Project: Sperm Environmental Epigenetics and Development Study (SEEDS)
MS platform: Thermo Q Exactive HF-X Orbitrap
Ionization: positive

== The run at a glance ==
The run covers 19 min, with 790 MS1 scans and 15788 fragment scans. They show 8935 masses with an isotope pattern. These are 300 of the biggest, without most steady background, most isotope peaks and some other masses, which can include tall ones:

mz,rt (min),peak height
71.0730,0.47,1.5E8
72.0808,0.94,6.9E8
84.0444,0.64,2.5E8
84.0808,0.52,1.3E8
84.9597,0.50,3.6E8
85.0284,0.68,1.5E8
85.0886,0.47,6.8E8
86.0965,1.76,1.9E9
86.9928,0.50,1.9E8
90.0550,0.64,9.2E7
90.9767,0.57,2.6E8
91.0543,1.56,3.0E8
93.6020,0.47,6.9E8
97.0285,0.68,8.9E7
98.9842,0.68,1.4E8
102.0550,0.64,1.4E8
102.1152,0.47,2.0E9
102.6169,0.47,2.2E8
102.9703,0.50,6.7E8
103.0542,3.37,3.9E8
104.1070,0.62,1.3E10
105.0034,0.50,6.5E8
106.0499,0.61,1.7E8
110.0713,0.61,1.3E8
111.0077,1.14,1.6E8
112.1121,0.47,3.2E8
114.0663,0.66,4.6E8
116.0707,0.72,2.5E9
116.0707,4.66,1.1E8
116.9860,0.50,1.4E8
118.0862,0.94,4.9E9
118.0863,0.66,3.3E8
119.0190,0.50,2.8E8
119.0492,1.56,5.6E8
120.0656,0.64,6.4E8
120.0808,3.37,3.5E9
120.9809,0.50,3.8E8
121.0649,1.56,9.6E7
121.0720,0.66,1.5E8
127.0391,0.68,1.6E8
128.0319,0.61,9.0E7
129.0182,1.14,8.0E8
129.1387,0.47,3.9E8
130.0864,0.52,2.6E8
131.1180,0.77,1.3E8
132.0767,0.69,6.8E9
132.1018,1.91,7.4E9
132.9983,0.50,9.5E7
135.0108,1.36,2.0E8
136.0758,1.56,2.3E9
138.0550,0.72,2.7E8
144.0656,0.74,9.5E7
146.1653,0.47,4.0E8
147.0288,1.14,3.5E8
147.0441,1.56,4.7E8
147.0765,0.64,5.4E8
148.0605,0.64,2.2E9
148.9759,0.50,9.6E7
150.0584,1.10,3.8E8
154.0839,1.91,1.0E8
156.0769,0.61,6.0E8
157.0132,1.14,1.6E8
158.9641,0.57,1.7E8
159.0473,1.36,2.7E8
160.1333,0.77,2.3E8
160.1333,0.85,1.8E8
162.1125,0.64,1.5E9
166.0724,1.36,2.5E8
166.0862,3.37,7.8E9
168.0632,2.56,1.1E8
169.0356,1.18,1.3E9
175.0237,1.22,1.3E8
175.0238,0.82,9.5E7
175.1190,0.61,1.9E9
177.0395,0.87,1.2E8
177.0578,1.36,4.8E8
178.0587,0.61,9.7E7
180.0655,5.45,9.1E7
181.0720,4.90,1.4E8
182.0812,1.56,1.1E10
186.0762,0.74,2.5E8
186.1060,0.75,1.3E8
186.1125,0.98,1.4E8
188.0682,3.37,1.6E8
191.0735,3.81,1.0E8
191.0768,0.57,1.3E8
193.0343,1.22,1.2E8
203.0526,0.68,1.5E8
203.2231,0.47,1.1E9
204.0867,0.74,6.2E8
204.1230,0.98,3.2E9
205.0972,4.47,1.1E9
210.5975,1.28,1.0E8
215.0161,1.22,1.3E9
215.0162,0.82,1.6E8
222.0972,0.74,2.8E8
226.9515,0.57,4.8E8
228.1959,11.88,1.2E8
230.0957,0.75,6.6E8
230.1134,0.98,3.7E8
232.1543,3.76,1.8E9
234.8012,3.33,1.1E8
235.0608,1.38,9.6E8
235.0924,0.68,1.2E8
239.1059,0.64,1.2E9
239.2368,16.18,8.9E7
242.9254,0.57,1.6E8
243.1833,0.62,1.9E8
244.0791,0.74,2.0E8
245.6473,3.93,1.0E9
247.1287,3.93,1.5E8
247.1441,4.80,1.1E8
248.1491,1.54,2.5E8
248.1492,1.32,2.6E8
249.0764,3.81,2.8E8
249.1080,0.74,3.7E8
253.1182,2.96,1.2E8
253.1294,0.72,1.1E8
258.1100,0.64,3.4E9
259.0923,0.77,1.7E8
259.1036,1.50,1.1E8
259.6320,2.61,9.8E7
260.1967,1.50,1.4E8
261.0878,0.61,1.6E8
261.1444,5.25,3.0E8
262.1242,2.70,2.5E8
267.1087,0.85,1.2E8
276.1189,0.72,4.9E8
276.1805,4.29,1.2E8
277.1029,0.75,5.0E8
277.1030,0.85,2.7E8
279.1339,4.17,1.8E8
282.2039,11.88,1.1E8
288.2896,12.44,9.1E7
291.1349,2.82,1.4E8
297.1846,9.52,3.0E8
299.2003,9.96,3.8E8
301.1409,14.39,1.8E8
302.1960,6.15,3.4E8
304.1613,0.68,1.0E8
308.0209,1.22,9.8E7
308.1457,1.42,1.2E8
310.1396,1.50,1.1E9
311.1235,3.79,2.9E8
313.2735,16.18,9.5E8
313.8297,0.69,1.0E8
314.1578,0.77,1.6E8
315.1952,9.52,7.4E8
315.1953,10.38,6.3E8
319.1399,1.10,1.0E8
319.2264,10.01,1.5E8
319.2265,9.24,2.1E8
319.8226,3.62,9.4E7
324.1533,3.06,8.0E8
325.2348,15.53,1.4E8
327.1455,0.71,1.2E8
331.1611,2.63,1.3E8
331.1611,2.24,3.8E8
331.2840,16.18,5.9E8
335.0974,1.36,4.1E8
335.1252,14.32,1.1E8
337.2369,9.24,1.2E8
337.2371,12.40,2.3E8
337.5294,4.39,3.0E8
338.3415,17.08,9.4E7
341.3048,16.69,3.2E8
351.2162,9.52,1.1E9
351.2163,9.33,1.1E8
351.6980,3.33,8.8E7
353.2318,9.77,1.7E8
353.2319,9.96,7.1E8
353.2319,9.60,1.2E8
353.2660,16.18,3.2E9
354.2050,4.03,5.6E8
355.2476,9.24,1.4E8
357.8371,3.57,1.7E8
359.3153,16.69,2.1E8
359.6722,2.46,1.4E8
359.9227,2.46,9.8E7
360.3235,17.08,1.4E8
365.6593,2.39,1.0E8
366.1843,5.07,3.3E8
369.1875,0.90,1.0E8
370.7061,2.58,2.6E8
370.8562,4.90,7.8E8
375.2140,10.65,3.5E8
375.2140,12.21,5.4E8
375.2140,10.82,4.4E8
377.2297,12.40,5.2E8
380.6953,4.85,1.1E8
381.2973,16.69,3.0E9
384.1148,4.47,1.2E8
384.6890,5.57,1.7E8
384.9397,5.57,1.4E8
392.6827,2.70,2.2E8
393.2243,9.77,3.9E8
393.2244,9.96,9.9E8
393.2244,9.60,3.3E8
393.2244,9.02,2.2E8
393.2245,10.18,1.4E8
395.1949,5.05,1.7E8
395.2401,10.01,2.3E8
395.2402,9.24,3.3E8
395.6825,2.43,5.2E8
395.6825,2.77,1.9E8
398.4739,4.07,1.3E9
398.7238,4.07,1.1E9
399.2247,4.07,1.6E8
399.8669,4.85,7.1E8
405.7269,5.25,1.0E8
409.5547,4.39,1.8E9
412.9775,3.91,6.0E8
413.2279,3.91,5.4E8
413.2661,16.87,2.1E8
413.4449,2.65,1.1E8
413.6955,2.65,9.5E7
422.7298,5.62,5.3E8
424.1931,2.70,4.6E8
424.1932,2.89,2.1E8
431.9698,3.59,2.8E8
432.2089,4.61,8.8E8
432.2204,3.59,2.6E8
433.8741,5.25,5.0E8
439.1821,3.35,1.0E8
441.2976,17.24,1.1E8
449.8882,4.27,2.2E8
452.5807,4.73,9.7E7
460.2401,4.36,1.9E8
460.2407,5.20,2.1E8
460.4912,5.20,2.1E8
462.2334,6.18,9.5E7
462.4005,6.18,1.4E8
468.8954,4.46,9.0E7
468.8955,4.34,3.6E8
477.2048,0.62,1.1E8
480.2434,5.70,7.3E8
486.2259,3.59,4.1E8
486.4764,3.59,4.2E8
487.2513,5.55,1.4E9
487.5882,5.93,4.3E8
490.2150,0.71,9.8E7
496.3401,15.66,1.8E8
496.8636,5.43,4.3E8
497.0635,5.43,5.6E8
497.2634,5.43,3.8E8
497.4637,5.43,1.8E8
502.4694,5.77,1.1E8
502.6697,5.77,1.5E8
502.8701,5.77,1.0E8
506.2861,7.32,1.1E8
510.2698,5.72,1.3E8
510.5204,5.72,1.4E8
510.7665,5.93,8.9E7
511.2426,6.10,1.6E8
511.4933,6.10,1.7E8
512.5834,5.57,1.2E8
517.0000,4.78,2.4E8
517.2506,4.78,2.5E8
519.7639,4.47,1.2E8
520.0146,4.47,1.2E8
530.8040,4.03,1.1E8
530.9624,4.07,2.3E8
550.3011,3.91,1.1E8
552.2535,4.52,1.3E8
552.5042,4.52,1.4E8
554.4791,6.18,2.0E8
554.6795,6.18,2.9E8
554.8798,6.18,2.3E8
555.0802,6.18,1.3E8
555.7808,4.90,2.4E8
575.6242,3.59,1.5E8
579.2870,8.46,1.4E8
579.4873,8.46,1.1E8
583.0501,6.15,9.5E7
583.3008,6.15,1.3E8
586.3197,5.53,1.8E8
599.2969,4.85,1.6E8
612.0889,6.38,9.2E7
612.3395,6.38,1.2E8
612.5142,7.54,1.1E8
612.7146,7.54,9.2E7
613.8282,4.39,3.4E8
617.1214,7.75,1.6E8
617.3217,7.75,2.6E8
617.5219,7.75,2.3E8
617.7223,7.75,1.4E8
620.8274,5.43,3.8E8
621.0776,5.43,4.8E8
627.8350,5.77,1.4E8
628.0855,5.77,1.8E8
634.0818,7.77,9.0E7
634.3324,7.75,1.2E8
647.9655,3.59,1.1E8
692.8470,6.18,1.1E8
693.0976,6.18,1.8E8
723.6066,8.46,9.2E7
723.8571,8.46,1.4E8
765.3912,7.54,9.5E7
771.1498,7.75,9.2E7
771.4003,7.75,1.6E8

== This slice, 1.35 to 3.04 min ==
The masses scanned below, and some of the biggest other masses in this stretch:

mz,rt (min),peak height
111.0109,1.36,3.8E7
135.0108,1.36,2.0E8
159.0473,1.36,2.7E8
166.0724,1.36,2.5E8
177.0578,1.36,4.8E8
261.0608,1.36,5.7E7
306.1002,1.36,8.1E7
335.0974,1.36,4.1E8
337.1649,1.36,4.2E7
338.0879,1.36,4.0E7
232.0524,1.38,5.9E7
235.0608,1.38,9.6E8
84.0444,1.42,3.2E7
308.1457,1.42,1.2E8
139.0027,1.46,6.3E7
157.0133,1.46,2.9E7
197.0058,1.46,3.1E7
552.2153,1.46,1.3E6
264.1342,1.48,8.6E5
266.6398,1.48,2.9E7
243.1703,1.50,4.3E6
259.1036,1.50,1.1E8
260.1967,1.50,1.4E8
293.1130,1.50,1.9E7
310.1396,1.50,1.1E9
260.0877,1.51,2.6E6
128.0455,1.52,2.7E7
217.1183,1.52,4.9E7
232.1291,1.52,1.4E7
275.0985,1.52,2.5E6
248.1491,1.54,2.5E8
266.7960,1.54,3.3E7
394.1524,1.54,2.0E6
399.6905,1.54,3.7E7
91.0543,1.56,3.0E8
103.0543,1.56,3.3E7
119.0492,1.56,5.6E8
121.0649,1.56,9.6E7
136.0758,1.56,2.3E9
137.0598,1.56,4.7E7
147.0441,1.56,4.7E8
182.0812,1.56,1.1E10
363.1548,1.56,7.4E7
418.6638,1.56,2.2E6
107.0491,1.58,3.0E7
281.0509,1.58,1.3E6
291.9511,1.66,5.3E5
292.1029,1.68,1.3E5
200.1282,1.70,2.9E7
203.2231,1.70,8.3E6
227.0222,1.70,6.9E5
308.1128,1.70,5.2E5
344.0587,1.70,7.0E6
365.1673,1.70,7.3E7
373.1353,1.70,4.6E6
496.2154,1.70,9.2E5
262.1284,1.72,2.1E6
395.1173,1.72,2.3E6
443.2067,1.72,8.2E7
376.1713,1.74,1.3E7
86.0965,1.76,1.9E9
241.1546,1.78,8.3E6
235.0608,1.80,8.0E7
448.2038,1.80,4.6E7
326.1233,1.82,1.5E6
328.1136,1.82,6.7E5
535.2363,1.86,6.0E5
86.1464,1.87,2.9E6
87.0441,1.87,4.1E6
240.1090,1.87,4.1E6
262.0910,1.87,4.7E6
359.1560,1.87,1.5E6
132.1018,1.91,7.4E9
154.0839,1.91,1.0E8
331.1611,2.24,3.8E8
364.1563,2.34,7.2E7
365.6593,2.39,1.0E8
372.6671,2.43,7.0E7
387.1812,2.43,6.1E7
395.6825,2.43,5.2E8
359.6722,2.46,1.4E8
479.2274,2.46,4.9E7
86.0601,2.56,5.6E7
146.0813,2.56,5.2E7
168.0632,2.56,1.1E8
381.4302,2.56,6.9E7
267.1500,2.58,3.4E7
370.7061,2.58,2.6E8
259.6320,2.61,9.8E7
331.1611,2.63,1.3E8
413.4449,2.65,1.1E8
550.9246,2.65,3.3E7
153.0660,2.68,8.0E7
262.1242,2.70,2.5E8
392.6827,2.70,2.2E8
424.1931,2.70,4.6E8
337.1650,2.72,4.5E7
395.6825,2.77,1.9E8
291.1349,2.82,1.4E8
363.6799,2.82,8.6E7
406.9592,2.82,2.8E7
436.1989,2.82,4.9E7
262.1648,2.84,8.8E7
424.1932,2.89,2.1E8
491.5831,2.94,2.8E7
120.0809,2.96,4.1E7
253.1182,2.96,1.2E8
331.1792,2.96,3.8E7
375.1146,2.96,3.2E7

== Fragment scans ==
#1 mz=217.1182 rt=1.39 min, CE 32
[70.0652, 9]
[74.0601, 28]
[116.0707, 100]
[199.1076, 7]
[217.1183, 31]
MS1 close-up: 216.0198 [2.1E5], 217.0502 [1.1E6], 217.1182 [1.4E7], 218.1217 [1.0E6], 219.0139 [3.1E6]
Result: Putatively H-thr-pro-oh (C9H16N2O4, [M+H]+): CC(O)C(N)C(=O)N1CCCC1C(=O)O No standard was run, so an isomer is possible.
Assigned peaks:
70.0652: C4H8N+ pyrrolinium (proline/pyrrolidine immonium)
74.0601: C3H8NO+
116.0707: C5H10NO2+ from *N1CCCC1C(=O)O
199.1076: C9H15N2O3+
217.1183: precursor

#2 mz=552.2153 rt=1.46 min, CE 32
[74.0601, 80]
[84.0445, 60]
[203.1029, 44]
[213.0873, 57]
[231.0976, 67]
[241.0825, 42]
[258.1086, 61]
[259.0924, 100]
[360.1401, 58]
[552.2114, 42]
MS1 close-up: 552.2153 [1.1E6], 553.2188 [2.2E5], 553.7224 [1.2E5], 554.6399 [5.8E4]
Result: C20H34N5O13+; most likely C20H33N5O13 as [M+H]+. No structure assigned. Likely class: Polypeptides.
Assigned peaks:
74.0601: C3H8NO+
84.0445: C4H6NO+
203.1029: C8H15N2O4+
213.0873: C9H13N2O4+
231.0976: C9H15N2O5+
241.0825: C10H13N2O5+
258.1086: C10H16N3O5+
259.0924: C10H15N2O6+
360.1401: C14H22N3O8+
552.2114: precursor
Ranked candidates for C20H33N5O13 [M+H]+:
CC(O)C(NC(=O)C(CO)NC(=O)C(N)CO)C(=O)NC(CCC(=O)O)C(=O)NC(CCC(=O)O)C(=O)O (in silico) 0.10
something else 0.90

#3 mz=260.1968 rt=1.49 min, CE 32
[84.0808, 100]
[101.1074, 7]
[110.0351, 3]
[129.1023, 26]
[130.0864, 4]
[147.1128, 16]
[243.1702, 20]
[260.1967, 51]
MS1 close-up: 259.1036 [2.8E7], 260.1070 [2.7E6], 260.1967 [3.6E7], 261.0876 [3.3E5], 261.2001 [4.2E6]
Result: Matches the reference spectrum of H-Lys-Leu-OH. Formula C12H25N3O3, ion [M+H]+, structure CC(C)CC(NC(=O)C(N)CCCCN)C(=O)O. The spectrum does not separate it from Lysyl-Isoleucine (CCC(C)C(NC(=O)C(N)CCCCN)C(=O)O). Belongs to Carboxylic acids and derivatives.
Assigned peaks:
84.0808: C5H10N+
101.1074: C5H13N2+
129.1023: C6H13N2O+
130.0864: C6H12NO2+
147.1128: C6H15N2O2+
243.1702: C12H23N2O3+
260.1967: precursor

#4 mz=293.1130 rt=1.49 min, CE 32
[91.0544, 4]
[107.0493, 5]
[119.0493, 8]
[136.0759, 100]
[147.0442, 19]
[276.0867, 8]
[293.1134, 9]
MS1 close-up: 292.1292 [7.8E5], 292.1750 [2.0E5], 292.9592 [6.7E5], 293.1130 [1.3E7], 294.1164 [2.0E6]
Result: C14H17N2O5+; most likely C14H16N2O5 as [M+H]+. No structure assigned. Likely class: Carboxylic acids and derivatives.
Assigned peaks:
107.0493: C7H7O+
119.0493: C8H7O+
136.0759: C8H10NO+
147.0442: C9H7O2+
276.0867: C14H14NO5+
293.1134: precursor
Ranked candidates:
NC(Cc1ccc(O)cc1)C(=O)N1C(=O)CCC1C(=O)O as [M+H]+ (in silico) 0.14
tyrosylglutamic acid, NC(Cc1ccc(O)cc1)C(=O)NC(CCC(=O)O)C(=O)O as [M+H-H2O]+ 0.12
something else 0.74

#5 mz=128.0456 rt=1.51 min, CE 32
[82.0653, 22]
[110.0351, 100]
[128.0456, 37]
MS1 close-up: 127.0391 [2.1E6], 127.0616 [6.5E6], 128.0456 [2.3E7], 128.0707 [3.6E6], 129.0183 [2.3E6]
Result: C4H6N3O2+; most likely C4H5N3O2 as [M+H]+. No structure assigned. Likely class: Azoles.
Assigned peaks:
110.0351: C4H4N3O+
128.0456: precursor
Ranked candidates for C4H5N3O2 [M+H]+:
4-amino-1H-imidazole-5-carboxylic acid, Nc1nc[nH]c1C(=O)O 0.06
5-amino-1H-pyrazole-4-carboxylic acid, Nc1[nH]ncc1C(=O)O 0.04
something else 0.90

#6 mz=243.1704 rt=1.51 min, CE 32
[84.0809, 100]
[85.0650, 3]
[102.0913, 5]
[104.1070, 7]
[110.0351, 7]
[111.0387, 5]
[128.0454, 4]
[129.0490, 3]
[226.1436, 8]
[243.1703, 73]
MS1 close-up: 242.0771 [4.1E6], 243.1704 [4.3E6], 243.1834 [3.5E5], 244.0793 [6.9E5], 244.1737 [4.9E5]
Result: Elutes with scan 3, and the two masses fit one molecule, C12H25N3O3, as [M+H]+ there and [M+H-NH3]+ here. The ion is then C12H23N2O3+.
Assigned peaks:
84.0809: C5H10N+
102.0913: C5H12NO+
104.1070: C5H14NO+
226.1436: C12H20NO3+
243.1703: precursor

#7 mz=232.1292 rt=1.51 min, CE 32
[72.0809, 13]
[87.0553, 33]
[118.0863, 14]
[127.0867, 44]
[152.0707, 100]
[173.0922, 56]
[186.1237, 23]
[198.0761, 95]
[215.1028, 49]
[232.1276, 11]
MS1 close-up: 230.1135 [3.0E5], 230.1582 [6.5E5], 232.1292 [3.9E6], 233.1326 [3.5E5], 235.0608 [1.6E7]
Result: C9H18N3O4+; most likely C9H17N3O4 as [M+H]+. No structure assigned. Likely class: Carboxylic acids and derivatives.
Assigned peaks:
72.0809: C4H10N+
87.0553: C3H7N2O+
118.0863: C5H12NO2+
127.0867: C6H11N2O+
152.0707: C8H10NO2+
173.0922: C7H13N2O3+
186.1237: C8H16N3O2+
215.1028: C9H15N2O4+
232.1276: precursor
Ranked candidates for C9H17N3O4 [M+H]+:
Asn-Val, CC(C)C(NC(=O)C(N)CC(N)=O)C(=O)O 0.32
something else 0.68

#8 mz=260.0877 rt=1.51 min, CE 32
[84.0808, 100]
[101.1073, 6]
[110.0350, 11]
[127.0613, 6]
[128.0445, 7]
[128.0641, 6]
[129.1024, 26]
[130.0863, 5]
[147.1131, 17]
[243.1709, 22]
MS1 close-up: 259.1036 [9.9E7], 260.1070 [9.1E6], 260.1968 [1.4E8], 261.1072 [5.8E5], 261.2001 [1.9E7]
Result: C9H14N3O6+; most likely C9H13N3O6 as [M+H]+. No structure assigned.
Assigned peaks:
84.0808: C5H10N+
110.0350: C4H4N3O+
129.1024: C6H13N2O+
130.0863: C6H12NO2+
Ranked candidates for C9H13N3O6 [M+H]+:
Nc1c(C(=O)O)ncn1C1OC(CO)C(O)C1O 0.32
something else 0.68

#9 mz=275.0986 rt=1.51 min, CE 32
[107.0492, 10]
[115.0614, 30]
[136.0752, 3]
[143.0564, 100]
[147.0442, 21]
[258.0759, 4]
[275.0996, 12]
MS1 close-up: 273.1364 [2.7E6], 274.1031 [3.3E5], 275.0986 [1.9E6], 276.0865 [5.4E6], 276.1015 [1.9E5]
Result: C9H15N4O6+; most likely C9H14N4O6 as [M+H]+. No structure assigned.
Assigned peaks:
107.0492: C7H7O+
143.0564: C4H7N4O2+
275.0996: precursor

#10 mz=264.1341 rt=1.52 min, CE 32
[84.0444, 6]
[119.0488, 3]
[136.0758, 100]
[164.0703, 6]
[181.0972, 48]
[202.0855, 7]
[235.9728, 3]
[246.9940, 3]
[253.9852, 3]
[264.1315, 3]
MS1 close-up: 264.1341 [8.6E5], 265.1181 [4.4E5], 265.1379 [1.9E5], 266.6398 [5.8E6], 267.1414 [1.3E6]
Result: Tentative composition C13H18N3O3+.
Assigned peaks:
84.0444: C4H6NO+
136.0758: C8H10NO+
164.0703: C9H10NO2+
181.0972: C9H13N2O2+
202.0855: C12H12NO2+
264.1315: precursor

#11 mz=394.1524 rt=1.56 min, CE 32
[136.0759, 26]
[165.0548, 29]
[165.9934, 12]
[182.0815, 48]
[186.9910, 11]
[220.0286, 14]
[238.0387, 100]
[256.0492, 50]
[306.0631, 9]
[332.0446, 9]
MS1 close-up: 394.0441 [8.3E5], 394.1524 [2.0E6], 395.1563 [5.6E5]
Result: Small ions: 136.0759 C8H10NO+. Possible markers: 136.0759 (tyrosine immonium). Formula: undetermined. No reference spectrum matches.

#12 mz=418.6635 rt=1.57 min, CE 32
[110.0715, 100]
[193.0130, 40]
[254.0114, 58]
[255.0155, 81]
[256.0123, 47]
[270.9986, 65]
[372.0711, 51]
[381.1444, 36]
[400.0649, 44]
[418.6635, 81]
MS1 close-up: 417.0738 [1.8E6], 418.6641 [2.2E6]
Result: Small ions: 110.0715 C5H8N3+. Possible markers: 110.0715 (histidine immonium). Formula: undetermined. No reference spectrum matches.

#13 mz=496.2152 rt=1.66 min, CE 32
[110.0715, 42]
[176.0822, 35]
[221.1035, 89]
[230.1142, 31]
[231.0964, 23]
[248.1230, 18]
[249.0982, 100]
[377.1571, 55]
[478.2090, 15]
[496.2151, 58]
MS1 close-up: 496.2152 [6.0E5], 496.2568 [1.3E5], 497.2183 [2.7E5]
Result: C20H30N7O8+; most likely C20H29N7O8 as [M+H]+. No structure assigned.
Assigned peaks:
110.0715: C5H8N3+
176.0822: C9H10N3O+
221.1035: C10H13N4O2+
231.0964: C7H13N5O4+•
249.0982: C11H13N4O3+
377.1571: C16H21N6O5+
496.2151: precursor
Ranked candidates for C20H29N7O8 [M+H]+:
CC(O)C(NC(=O)C(CCC(N)=O)NC(=O)C(Cc1cnc[nH]1)NC(=O)C1CCC(=O)N1)C(=O)O (in silico) 0.11
something else 0.89

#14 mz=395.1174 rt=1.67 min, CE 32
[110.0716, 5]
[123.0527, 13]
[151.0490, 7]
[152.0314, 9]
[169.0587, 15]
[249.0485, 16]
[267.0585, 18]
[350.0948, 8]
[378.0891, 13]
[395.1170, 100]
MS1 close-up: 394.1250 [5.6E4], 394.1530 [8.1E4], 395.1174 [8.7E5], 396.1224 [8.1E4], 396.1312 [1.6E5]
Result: C14H20N4NaO8+; most likely C14H20N4O8 as [M+Na]+. No structure assigned.
Assigned peaks:
110.0716: C5H8N3+
123.0527: C4H8N2NaO+
152.0314: C5H7NNaO3+
169.0587: C5H10N2NaO3+
249.0485: C9H10N2NaO5+
267.0585: C9H12N2NaO6+
395.1170: precursor
Ranked candidates for C14H20N4O8 [M+Na]+:
NC(=O)CCC(NC(=O)C(CC(=O)O)NC(=O)C1CCC(=O)N1)C(=O)O (in silico) 0.19
something else 0.81

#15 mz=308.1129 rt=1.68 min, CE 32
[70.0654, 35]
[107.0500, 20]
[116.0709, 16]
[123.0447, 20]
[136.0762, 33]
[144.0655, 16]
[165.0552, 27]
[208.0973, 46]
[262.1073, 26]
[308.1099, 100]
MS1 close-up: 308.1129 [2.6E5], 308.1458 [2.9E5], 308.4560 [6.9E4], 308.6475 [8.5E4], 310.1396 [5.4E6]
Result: Mass differences fit CH2O2 to 262.1073. Small ions: 144.0655 C6H10NO3+, 136.0762 C8H10NO+, 123.0447 C7H7O2+, 116.0709 C5H10NO2+, 70.0654 C4H8N+. Possible markers: 136.0762 (tyrosine immonium), 70.0654 (proline immonium). Formula: undetermined. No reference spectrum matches. The spectrum may be mixed.

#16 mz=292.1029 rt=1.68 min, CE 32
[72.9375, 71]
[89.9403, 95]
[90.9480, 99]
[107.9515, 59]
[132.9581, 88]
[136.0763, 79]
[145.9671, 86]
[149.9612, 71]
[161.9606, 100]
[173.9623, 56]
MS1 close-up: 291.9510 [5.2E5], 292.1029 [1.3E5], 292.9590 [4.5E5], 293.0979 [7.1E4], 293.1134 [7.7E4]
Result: Formula: undetermined. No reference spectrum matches. The spectrum may be mixed.

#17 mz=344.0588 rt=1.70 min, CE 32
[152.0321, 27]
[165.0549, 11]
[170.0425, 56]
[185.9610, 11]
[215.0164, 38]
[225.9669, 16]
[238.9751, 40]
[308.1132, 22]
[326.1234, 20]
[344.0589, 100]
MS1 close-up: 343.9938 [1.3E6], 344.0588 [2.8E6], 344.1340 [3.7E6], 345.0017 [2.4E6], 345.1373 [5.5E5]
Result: C11H15NNaO10+; most likely C11H15NO10 as [M+Na]+. No structure assigned. Likely class: Carboxylic acids and derivatives.
Assigned peaks:
152.0321: C5H7NNaO3+
165.0549: C9H9O3+
170.0425: C5H9NNaO4+
215.0164: C6H8NaO7+
344.0589: precursor

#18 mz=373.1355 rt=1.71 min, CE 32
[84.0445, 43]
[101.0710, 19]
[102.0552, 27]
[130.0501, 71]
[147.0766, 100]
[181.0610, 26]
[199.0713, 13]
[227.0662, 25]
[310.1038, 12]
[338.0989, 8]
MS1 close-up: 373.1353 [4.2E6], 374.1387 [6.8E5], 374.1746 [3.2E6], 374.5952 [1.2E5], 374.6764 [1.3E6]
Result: Elutes with scan 14, and together they fit one molecule, C14H20N4O8, as [M+Na]+ there and [M+H]+ here. That would make the ion C14H21N4O8+.
Assigned peaks:
84.0445: C4H6NO+
101.0710: C4H9N2O+
102.0552: C4H8NO2+
130.0501: C5H8NO3+
147.0766: C5H11N2O3+
181.0610: C8H9N2O3+
199.0713: C8H11N2O4+
227.0662: C9H11N2O5+
310.1038: C13H16N3O6+
338.0989: C14H16N3O7+

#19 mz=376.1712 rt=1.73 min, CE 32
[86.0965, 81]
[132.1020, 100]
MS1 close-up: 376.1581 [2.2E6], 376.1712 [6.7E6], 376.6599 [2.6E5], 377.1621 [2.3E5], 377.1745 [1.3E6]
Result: Level 4: C15H25N3O8 | [M+H]+.
Assigned peaks:
86.0965: C5H12N+
132.1020: C6H14NO2+

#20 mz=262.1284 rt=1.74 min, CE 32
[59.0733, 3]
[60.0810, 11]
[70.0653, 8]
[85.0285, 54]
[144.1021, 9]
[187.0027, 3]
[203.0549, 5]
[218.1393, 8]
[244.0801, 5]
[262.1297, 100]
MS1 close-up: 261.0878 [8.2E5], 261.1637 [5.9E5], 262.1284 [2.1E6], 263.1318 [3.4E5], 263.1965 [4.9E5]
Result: Lipid: CAR 4:1;O2 (C11H19NO6, [M+H]+). The places of the oxygens and of any double bond are not determined.
Assigned peaks:
60.0810: C3H10N+
70.0653: C4H8N+
85.0285: C4H5O2+
144.1021: C7H14NO2+
203.0549: C8H11O6+
218.1393: C10H20NO4+
262.1297: precursor

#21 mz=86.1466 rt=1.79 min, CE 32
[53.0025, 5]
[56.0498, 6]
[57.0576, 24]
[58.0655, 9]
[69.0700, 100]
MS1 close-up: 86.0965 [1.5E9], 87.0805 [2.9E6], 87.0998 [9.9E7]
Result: Formula: undetermined. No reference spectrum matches. The spectrum may be mixed.

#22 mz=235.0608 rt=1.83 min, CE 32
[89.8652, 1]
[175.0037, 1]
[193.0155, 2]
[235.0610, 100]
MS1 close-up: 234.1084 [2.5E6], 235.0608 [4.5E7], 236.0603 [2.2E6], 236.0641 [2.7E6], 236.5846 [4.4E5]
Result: Probably not a sample metabolite as such: iron adduct ion, FeC6H17N3O3+. A better scan would help confirm this.

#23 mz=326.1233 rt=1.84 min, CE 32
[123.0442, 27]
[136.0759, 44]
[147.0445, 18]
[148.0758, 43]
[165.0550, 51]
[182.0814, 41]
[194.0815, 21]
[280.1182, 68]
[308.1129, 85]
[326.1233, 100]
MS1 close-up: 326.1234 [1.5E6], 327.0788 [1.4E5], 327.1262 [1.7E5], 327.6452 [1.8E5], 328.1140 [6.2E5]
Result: Ion formula C15H20NO7+; adduct and structure open. Likely class: Carboxylic acids and derivatives.
Assigned peaks:
123.0442: C7H7O2+
136.0759: C8H10NO+
147.0445: C9H7O2+
148.0758: C9H10NO+
165.0550: C9H9O3+
182.0814: C9H12NO3+
194.0815: C10H12NO3+
280.1182: C14H18NO5+
308.1129: C15H18NO6+
326.1233: precursor

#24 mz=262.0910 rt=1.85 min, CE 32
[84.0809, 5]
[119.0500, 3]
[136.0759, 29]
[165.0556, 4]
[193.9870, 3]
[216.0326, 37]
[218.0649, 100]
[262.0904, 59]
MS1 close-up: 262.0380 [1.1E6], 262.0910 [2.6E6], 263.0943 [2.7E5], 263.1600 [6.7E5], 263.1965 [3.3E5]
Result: Tentatively Dihydrobiopterin, CC(O)C(O)C1=Nc2c([nH]c(N)nc2=O)NC1 (C9H13N5O3, [M+Na]+).
Assigned peaks:
84.0809: C5H10N+
218.0649: C7H9N5NaO2+
262.0904: precursor
Ranked candidates for C9H13N5O3 [M+Na]+:
Dihydrobiopterin, CC(O)C(O)C1=Nc2c([nH]c(N)nc2=O)NC1 0.63
something else 0.37

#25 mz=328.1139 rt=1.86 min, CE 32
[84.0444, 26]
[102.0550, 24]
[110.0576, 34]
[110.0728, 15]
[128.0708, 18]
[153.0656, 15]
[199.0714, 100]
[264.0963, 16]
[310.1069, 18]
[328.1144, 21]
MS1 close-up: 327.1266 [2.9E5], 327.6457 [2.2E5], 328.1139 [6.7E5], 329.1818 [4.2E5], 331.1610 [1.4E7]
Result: Ion formula C13H18N3O7+; adduct and structure open.
Assigned peaks:
84.0444: C4H6NO+
102.0550: C4H8NO2+
128.0708: C6H10NO2+
153.0656: C7H9N2O2+
199.0714: C8H11N2O4+
328.1144: precursor

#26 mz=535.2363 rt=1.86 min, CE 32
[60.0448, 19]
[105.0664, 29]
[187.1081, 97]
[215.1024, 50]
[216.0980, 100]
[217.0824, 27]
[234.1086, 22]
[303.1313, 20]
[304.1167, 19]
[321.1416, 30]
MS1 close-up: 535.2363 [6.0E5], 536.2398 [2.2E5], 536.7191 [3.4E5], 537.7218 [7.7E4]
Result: Small ions: 105.0664 C3H9N2O2+, 60.0448 C2H6NO+. Formula: undetermined. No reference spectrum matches.

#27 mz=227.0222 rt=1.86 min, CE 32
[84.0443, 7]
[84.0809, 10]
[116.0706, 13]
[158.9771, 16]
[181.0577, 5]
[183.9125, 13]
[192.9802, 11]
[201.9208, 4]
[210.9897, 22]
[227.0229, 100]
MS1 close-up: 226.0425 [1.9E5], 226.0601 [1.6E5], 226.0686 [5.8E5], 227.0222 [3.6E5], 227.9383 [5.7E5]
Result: Likely inorganic or metal-containing ion.

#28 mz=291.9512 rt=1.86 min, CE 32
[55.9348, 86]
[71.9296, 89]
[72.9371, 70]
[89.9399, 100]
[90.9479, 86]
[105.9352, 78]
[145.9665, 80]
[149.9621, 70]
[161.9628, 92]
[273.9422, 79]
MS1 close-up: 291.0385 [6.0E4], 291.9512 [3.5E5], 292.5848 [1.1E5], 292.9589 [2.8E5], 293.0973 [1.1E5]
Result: Likely inorganic or metal-containing ion.

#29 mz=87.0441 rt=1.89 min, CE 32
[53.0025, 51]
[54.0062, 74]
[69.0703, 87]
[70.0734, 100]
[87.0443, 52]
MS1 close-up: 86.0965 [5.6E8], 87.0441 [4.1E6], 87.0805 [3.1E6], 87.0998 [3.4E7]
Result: Tentative composition C4H7O2+. The spectrum may be mixed.

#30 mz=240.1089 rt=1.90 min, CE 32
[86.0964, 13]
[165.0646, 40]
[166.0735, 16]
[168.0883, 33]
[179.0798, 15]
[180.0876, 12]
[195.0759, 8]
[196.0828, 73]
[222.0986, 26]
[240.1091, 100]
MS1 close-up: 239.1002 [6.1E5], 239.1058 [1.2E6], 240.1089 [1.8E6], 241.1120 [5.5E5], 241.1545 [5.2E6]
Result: Appears at about the same time as scan 24, and together they fit one molecule, C9H13N5O3, as [M+Na]+ there and [M+H]+ here. [M+H]+ of Dihydrobiopterin (C9H13N5O3); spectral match. CC(O)C(O)C1=Nc2c([nH]c(N)nc2=O)NC1.
Assigned peaks:
165.0646: C6H7N5O+•
166.0735: C8H10N2O2+•
168.0883: C6H10N5O+
179.0798: C7H9N5O+•
180.0876: C7H10N5O+
196.0828: C7H10N5O2+
222.0986: C9H12N5O2+
240.1091: precursor

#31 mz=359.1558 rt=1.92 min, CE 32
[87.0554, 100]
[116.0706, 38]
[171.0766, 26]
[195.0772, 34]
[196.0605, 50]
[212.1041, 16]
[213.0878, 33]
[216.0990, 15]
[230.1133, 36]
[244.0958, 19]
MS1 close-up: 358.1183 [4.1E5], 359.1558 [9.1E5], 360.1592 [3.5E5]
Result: Mass differences fit C5H7NO3 to 230.1133. Small ions: 171.0766 C7H11N2O3+, 116.0706 C5H10NO2+, 87.0554 C3H7N2O+. Formula: undetermined. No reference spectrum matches.

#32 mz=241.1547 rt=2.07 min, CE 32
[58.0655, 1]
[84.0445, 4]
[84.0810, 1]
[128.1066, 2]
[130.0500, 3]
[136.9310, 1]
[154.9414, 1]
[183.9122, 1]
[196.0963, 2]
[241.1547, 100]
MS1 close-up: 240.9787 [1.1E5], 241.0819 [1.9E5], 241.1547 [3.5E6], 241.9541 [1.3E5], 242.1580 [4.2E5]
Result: Ion formula C12H21N2O3+; adduct and structure open.
Assigned peaks:
58.0655: C3H8N+
84.0445: C4H6NO+
84.0810: C5H10N+
128.1066: C7H14NO+
130.0500: C5H8NO3+
196.0963: C10H14NO3+
241.1547: precursor

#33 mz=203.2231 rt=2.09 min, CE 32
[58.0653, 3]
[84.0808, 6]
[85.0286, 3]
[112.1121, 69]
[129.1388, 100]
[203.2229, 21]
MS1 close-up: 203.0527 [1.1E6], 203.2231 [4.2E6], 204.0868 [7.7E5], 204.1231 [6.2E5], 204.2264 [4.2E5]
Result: Putatively Spermine (C10H26N4, [M+H]+): NCCCNCCCCNCCCN Isomers are not excluded. Compound class: Organonitrogen compounds.
Assigned peaks:
58.0653: C3H8N+
84.0808: C5H10N+
129.1388: C7H17N2+ from *CCCCNCCCN
203.2229: precursor

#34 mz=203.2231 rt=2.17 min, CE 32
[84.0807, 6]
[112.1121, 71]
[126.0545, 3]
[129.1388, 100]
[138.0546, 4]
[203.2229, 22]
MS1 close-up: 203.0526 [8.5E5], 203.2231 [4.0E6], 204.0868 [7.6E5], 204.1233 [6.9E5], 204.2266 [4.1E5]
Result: Spermine, C10H26N4, [M+H]+, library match (level 2). SMILES NCCCNCCCCNCCCN.
Assigned peaks:
84.0807: C5H10N+
129.1388: C7H17N2+ from *CCCCNCCCN
203.2229: precursor

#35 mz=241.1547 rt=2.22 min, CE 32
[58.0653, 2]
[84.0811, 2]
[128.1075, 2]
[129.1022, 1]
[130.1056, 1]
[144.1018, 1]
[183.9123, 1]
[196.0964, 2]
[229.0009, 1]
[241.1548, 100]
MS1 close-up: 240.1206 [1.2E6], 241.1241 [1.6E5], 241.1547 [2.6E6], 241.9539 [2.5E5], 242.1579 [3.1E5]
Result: Tentative composition C12H21N2O3+.
Assigned peaks:
58.0653: C3H8N+
84.0811: C5H10N+
128.1075: C7H14NO+
129.1022: C6H13N2O+
144.1018: C7H14NO2+
196.0964: C10H14NO3+
241.1548: precursor

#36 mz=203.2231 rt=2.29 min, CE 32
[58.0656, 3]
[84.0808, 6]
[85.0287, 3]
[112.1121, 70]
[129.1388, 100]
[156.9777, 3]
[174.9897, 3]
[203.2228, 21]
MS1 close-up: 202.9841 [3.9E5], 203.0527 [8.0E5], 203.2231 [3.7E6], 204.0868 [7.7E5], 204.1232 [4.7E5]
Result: Neutral formula C10H26N4 ([M+H]+); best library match Spermine, SMILES NCCCNCCCCNCCCN. Compound class: Organic nitrogen compounds > Organonitrogen compounds.
Assigned peaks:
58.0656: C3H8N+
84.0808: C5H10N+
129.1388: C7H17N2+ from *CCCCNCCCN
203.2228: precursor

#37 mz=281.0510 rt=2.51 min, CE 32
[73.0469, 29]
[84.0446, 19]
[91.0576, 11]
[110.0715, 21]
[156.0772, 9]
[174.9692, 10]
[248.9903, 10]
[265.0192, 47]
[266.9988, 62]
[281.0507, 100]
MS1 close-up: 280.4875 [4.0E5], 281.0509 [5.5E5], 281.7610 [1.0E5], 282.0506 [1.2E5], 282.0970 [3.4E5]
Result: Likely siloxane background ion. The spectrum may be mixed.

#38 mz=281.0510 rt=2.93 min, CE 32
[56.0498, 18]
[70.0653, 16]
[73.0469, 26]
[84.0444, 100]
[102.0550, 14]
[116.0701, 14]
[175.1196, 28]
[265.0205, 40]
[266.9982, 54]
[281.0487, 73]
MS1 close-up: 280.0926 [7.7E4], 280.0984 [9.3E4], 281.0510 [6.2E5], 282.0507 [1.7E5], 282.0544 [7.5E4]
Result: Likely siloxane background ion. A better scan would help confirm this.

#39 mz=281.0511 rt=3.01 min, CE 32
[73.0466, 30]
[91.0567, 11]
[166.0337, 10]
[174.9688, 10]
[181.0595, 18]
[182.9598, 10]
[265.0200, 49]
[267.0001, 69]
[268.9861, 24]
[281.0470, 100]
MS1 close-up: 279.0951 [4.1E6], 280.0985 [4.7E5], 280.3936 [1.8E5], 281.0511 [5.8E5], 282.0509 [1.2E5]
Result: Likely siloxane background ion.

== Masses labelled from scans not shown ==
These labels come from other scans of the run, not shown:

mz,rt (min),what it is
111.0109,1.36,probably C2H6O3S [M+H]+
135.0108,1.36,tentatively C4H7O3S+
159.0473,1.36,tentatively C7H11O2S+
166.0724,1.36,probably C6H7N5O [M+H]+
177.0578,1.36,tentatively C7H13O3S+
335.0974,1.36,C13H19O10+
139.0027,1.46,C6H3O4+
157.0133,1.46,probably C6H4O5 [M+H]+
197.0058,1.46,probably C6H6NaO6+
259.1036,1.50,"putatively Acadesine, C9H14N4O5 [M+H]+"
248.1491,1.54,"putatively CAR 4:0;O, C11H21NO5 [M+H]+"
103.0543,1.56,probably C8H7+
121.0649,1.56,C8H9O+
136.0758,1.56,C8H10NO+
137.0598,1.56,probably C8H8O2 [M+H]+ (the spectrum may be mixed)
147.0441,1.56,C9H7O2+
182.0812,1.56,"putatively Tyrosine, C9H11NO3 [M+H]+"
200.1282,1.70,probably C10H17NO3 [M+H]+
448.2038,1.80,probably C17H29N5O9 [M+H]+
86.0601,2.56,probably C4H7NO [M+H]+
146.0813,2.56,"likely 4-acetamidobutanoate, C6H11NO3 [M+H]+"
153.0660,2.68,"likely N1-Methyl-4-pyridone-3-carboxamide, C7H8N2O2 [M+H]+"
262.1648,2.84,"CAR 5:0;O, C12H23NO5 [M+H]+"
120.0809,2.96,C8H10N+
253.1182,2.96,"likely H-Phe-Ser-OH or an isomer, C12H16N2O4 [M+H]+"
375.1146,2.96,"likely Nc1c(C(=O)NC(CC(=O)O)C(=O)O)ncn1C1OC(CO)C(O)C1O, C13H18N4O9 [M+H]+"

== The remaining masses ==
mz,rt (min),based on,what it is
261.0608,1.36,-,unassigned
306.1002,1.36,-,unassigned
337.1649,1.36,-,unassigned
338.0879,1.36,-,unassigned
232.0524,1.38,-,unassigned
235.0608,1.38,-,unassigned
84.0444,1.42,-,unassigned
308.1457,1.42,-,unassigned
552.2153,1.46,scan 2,probably C20H33N5O13 [M+H]+
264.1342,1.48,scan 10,tentatively C13H18N3O3+
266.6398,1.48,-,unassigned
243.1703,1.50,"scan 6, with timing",probably [M+H-NH3]+ of the molecule that gives 260.1967 (putatively H-Lys-Leu-OH or an isomer)
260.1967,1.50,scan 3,"putatively H-Lys-Leu-OH or an isomer, C12H25N3O3 [M+H]+"
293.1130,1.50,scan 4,probably C14H16N2O5 [M+H]+
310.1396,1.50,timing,probably [M+NH4]+ of the molecule that gives 293.1130 (C14H16N2O5)
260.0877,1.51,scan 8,probably C9H13N3O6 [M+H]+
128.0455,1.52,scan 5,probably C4H5N3O2 [M+H]+
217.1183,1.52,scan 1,"putatively H-thr-pro-oh, C9H16N2O4 [M+H]+"
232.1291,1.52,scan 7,probably C9H17N3O4 [M+H]+
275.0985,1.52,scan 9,probably C9H14N4O6 [M+H]+
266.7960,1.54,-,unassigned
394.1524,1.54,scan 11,unassigned
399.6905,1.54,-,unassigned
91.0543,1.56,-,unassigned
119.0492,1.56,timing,probably [M+H-H2O]+ of the molecule that gives 137.0598 (C8H8O2)
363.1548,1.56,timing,probably [2M+H]+ of the molecule that gives 182.0812 (putatively Tyrosine)
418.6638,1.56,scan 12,unassigned
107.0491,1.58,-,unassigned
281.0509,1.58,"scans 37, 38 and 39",probably a siloxane background ion
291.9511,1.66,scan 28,probably an inorganic or metal-containing ion
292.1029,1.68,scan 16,unassigned
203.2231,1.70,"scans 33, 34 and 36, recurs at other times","putatively Spermine, C10H26N4 [M+H]+ (perhaps background, or a peak's tail)"
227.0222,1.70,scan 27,probably an inorganic or metal-containing ion
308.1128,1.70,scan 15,unassigned
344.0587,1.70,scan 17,probably C11H15NO10 [M+Na]+
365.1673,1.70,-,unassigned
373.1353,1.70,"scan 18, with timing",probably [M+H]+ of the molecule that gives 395.1173 (C14H20N4O8)
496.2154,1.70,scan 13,probably C20H29N7O8 [M+H]+
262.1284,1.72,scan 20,"CAR 4:1;O2, C11H19NO6 [M+H]+"
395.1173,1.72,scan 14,probably C14H20N4O8 [M+Na]+
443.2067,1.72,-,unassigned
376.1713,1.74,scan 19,probably C15H25N3O8 [M+H]+
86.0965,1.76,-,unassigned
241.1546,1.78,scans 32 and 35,C12H21N2O3+
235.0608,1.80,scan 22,probably an iron adduct ion
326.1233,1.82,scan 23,C15H20NO7+
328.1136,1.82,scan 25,C13H18N3O7+
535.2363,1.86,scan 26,unassigned
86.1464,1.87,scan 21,unassigned
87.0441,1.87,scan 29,tentatively C4H7O2+ (the spectrum may be mixed)
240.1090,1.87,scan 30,"putatively Dihydrobiopterin, C9H13N5O3 [M+H]+"
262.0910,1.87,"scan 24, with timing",probably [M+Na]+ of the molecule that gives 240.1090 (putatively Dihydrobiopterin)
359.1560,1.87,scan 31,unassigned
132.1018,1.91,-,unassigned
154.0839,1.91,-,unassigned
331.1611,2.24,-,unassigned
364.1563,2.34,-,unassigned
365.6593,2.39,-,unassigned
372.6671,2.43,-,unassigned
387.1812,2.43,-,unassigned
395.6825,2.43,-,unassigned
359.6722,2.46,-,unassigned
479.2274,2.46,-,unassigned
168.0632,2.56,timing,probably [M+Na]+ of the molecule that gives 146.0813 (likely 4-acetamidobutanoate)
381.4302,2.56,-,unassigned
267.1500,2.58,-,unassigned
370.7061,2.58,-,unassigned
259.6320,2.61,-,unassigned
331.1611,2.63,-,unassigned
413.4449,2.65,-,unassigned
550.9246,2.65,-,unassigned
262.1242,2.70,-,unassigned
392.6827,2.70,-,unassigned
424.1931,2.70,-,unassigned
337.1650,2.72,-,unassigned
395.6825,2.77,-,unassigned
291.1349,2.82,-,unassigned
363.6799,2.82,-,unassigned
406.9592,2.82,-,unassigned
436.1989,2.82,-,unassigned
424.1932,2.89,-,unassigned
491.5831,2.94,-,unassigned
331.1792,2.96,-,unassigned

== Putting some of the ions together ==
- At 1.50 min, 2 masses probably come from one molecule, putatively H-Lys-Leu-OH or an isomer (C12H25N3O3): 260.1967 [M+H]+ and 243.1703 [M+H-NH3]+.
- At 1.50 min, 2 masses probably come from one molecule, C14H16N2O5: 293.1130 [M+H]+ and 310.1396 [M+NH4]+.
- At 1.56 min, 2 masses probably come from one molecule, putatively Tyrosine (C9H11NO3): 182.0812 [M+H]+ and 363.1548 [2M+H]+.
- At 1.56 min, 2 masses probably come from one molecule, C8H8O2: 137.0598 [M+H]+ and 119.0492 [M+H-H2O]+.
- At 1.72 min, 2 masses probably come from one molecule, C14H20N4O8: 395.1173 [M+Na]+ and 373.1353 [M+H]+.
- At 1.87 min, 2 masses probably come from one molecule, putatively Dihydrobiopterin (C9H13N5O3): 240.1090 [M+H]+ and 262.0910 [M+Na]+.
- At 2.56 min, 2 masses probably come from one molecule, likely 4-acetamidobutanoate (C6H11NO3): 146.0813 [M+H]+ and 168.0632 [M+Na]+.